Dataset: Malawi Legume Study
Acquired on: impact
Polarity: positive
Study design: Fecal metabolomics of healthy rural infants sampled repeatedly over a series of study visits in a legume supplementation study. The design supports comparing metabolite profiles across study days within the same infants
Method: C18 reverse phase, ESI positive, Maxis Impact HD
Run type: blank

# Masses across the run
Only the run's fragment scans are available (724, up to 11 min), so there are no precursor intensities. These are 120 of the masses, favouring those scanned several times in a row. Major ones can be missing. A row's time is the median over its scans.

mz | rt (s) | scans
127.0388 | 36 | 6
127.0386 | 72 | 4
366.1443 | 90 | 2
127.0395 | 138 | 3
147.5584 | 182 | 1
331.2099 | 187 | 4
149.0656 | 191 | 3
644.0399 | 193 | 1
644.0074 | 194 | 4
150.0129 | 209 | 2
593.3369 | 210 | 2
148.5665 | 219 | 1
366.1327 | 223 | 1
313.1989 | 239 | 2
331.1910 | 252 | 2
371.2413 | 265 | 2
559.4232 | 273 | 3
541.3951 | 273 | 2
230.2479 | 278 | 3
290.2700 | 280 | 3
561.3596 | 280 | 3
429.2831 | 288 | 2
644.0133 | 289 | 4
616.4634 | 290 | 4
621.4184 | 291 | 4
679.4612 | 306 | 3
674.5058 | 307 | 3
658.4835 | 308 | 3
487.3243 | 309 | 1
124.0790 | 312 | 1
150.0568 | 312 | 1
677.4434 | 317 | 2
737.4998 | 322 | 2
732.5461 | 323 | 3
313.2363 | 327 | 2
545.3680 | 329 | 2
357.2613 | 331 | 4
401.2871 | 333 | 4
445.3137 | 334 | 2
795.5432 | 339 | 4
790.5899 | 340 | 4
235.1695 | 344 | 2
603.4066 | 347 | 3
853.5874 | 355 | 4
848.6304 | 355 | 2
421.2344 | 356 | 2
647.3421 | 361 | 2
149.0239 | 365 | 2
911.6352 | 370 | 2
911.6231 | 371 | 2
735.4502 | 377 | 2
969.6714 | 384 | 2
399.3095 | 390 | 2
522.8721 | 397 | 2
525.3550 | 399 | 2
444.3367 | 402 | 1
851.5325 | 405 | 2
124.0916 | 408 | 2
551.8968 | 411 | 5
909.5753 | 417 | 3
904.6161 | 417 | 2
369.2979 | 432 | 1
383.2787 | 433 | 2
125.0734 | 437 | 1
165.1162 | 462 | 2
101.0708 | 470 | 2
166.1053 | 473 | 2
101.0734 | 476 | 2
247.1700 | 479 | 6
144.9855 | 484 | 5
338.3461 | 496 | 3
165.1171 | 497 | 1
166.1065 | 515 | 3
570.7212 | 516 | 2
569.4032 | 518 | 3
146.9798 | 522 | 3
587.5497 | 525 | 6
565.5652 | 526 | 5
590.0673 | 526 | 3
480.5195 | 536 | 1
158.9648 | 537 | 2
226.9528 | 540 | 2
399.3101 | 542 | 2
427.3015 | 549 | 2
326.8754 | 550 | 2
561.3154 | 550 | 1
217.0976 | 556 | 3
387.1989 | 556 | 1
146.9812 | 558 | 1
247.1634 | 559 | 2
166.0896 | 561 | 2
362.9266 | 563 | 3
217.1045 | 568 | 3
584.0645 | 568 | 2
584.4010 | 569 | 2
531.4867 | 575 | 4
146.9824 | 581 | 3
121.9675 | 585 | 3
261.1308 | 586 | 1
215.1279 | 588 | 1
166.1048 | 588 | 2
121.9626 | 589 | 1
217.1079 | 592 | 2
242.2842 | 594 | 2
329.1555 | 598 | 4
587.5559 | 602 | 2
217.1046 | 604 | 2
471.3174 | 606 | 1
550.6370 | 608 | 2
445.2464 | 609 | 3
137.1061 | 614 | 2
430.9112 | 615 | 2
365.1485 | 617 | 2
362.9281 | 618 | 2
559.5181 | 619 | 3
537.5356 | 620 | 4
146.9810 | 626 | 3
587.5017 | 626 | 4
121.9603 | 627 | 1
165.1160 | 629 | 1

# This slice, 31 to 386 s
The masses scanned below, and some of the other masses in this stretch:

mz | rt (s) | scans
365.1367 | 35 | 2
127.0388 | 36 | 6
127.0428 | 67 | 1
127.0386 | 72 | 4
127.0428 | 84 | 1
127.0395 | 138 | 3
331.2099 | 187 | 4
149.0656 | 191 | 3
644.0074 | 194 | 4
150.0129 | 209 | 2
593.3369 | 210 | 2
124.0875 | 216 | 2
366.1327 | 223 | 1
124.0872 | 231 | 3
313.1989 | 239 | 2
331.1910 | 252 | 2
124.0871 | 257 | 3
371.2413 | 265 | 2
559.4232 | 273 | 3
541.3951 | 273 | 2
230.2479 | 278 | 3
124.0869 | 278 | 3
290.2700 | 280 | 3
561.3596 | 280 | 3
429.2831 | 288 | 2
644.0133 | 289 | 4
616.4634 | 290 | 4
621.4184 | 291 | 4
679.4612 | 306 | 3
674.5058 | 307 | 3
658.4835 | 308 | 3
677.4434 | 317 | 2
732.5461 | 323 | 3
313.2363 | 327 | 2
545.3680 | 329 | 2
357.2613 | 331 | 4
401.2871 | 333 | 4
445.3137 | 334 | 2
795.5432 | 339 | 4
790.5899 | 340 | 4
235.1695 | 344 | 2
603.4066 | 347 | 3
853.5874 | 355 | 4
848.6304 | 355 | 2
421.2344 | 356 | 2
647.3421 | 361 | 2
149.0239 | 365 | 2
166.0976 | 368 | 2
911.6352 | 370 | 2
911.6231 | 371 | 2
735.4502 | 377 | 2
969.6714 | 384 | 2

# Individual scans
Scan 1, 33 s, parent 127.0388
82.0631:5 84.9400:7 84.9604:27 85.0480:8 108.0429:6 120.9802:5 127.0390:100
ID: Ion formula probably C6H7O3+. This spectrum alone may not be enough to confirm it.

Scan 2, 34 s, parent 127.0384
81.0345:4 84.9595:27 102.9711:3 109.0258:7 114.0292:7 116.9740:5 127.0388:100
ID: Likely inorganic or metal-containing ion. Estimated probability 0.80.

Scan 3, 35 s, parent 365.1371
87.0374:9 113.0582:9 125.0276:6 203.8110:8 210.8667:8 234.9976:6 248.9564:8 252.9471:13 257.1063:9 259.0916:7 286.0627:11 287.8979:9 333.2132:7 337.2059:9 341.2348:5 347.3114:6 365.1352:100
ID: Ion formula C20H22NaO5+; adduct and structure open. This ion alone may not settle the call.

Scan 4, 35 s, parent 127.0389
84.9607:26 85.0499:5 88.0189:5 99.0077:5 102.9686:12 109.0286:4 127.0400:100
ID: Ion formula probably C6H7O3+. A better scan would help confirm this.

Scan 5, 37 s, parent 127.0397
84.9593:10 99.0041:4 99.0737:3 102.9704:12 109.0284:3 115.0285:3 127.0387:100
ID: Likely inorganic or metal-containing ion. Estimated probability 0.80.

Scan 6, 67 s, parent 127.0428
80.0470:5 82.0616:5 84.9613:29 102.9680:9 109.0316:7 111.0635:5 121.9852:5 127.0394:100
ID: Likely inorganic or metal-containing ion. Estimated probability 0.80.

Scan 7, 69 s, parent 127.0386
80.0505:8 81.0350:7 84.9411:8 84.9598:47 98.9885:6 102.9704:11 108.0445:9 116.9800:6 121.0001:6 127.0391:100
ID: Ion formula probably C6H7O3+. A better scan would help confirm this.

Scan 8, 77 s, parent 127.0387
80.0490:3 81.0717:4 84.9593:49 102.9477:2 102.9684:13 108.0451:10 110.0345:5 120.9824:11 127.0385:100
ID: Likely inorganic or metal-containing ion. Estimated probability 0.80.

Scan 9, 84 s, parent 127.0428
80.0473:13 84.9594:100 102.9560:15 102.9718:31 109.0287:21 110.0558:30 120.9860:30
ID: Likely inorganic or metal-containing ion. Estimated probability 0.80.

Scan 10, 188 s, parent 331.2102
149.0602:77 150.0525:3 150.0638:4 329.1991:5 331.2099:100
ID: Tentative formulas, best first: C17H31O6+, score 0.13. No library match.

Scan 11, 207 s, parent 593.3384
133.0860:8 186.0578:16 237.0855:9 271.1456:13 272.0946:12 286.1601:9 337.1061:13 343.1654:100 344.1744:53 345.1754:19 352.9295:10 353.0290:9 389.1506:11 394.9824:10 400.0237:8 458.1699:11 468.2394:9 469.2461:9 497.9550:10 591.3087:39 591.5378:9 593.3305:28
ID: Ion formula probably C33H45N4O6+. A better scan would help confirm this. Estimated probability 0.63.
Possible structures for C33H44N4O6 [M+H]+ (probability): Urobilinogen, CCC1=C(C)C(Cc2[nH]c(Cc3[nH]c(CC4NC(=O)C(C)=C4CC)c(C)c3CCC(=O)O)c(CCC(=O)O)c2C)NC1=O: 0.30 | CCC=C(C)C(Cc1[nH]c(C=C2N=C(CC3NC(=O)C(C)=C3CC)C(C)=C2CCC(=O)O)c(CCC(=O)O)c1C)NC=O: 0.05 | CCC1=C(C)C(Cc2[nH]c(Cc3[nH]c(CC4NC(=O)C(CC)=C4C)c(C)c3CCC(=O)O)c(CCC(=O)O)c2C)NC1=O: 0.04 | not listed: 0.61
Peak formulas, by exact mass: m/z 593.3305 C33H45N4O6+ (precursor) | m/z 468.2394 C27H34NO6+ | m/z 389.1506 C23H21N2O4+ | m/z 344.1744 C22H22N3O+ | m/z 343.1654 C19H23N2O4+ | m/z 337.1061 C20H17O5+ | m/z 286.1601 C21H20N+ | m/z 271.1456 C16H19N2O2+ | m/z 237.0855 C11H13N2O4+

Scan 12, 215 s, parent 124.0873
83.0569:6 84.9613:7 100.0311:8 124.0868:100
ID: Ion formula probably C6H10N3+. A better scan would help confirm this.

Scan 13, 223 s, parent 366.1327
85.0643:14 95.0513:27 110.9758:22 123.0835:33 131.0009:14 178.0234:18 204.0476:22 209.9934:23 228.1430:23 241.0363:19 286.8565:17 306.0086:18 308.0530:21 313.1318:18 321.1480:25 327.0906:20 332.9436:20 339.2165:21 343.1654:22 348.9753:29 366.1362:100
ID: Ion formula probably C19H21NNaO5+. This ion alone may not settle the call.

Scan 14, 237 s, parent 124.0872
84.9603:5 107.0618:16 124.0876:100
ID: Ion formula probably C6H10N3+. A better scan would help confirm this.

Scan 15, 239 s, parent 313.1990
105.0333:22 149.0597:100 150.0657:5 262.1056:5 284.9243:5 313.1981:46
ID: Ion formula probably C17H29O5+. A better scan would help confirm this. Estimated probability 0.83.
Possible structures for C17H28O5 [M+H]+ (probability): Arteether, CCOC1OC2OC3(C)CCC4C(C)CCC(C1C)C24OO3: 0.18 | 7-O-methylkoninginin D, CCCCCCC(O)C1CC(OC)C2=C(O1)C(O)CCC2=O: 0.03 | not listed: 0.79
Peak formulas, by exact mass: m/z 313.1981 C17H29O5+ (precursor) | m/z 149.0597 C9H9O2+ | m/z 105.0333 C7H5O+

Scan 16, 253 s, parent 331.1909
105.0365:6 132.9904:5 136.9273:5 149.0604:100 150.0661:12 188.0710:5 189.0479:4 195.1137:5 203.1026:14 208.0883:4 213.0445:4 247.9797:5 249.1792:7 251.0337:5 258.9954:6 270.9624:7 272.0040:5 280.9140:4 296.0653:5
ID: Ion formula probably C20H27O4+. Estimated probability 0.79.
Peak formulas, by exact mass: m/z 149.0604 C9H9O2+

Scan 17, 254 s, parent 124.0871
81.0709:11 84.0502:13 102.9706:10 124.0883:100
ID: Ion formula probably C6H10N3+. A better scan would help confirm this.

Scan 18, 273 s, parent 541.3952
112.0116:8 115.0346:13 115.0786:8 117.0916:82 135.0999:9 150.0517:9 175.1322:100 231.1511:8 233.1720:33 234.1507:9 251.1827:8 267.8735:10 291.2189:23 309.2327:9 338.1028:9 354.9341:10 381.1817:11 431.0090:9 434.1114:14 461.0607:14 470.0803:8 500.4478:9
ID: [M+H]+ of C27H56O10, probably PPG (9), CC(O)COC(C)COC(C)COC(C)COC(C)COC(C)COC(C)COC(C)COC(C)CO. Estimated probability 0.85. Class: Organooxygen compounds.
Possible structures for C27H56O10 [M+H]+ (probability): PPG (9), CC(O)COC(C)COC(C)COC(C)COC(C)COC(C)COC(C)COC(C)COC(C)CO: 0.85 | not listed: 0.15
Peak formulas, by exact mass: m/z 291.2189 C15H31O5+ | m/z 175.1322 C9H19O3+ | m/z 117.0916 C6H13O2+

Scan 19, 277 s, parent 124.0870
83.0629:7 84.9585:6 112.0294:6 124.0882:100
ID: Ion formula probably C6H10N3+.

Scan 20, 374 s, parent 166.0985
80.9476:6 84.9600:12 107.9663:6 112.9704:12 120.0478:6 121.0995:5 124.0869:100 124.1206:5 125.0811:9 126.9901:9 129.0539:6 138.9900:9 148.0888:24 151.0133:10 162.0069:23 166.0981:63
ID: Likely formula C8H11N3O ([M+H]+, ion C8H12N3O+). A better scan would help confirm this. Estimated probability 0.72.
Possible structures for C8H11N3O [M+H]+ (probability): N-(4,6-dimethylpyrimidin-2-yl)acetamide, CC(=O)Nc1nc(C)cc(C)n1: 0.27 | not listed: 0.73
Peak formulas, by exact mass: m/z 166.0981 C8H12N3O+ (precursor) | m/z 124.0869 C6H10N3+

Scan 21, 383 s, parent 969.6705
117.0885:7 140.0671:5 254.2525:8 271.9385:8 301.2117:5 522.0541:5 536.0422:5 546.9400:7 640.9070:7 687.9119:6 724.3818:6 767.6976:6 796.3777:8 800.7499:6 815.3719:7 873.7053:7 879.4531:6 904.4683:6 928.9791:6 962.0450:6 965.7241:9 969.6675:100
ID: Ion formula C48H98NaO17+; adduct and structure open. This ion alone may not settle the call.

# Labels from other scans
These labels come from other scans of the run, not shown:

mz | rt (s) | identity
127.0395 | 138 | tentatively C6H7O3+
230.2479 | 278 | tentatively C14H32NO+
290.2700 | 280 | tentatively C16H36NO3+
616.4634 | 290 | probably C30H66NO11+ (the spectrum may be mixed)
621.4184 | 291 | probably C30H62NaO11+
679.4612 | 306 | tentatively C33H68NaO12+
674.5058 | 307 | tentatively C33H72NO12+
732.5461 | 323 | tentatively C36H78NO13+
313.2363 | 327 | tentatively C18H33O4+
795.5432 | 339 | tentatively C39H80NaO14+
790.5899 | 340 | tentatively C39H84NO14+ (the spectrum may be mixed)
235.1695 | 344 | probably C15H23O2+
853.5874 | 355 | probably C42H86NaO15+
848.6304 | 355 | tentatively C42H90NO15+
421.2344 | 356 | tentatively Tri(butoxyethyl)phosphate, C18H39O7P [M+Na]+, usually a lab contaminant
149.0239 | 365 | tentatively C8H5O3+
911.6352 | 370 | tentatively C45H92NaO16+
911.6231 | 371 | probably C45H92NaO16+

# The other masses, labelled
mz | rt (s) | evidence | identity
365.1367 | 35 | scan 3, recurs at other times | probably C20H22NaO5+ (perhaps background, or a peak's tail)
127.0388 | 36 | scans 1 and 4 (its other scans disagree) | tentatively C6H7O3+
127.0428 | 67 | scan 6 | probably an inorganic or metal-containing ion
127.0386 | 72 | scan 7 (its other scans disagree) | tentatively C6H7O3+
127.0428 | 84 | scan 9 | probably an inorganic or metal-containing ion
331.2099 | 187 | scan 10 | unknown
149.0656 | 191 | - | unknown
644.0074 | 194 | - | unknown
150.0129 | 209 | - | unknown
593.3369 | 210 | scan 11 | tentatively C33H45N4O6+
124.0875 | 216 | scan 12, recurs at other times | tentatively C6H10N3+ (perhaps background, or a peak's tail)
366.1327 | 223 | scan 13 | tentatively C19H21NNaO5+
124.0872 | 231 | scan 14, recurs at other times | tentatively C6H10N3+ (perhaps background, or a peak's tail)
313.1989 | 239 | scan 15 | tentatively C17H29O5+
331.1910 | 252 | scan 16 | tentatively C20H27O4+
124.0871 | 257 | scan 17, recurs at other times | tentatively C6H10N3+ (perhaps background, or a peak's tail)
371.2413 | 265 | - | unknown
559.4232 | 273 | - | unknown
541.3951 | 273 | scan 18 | likely PPG (9), C27H56O10 [M+H]+, usually a lab contaminant
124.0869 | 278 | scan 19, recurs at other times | tentatively C6H10N3+ (perhaps background, or a peak's tail)
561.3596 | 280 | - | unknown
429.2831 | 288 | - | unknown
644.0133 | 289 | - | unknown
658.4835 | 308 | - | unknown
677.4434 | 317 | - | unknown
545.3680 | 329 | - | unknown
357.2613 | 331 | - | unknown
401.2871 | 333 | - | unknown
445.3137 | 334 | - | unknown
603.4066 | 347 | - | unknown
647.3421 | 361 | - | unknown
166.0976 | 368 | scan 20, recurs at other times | probably C8H11N3O [M+H]+ (perhaps background, or a peak's tail)
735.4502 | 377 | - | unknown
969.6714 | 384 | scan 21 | probably C48H98NaO17+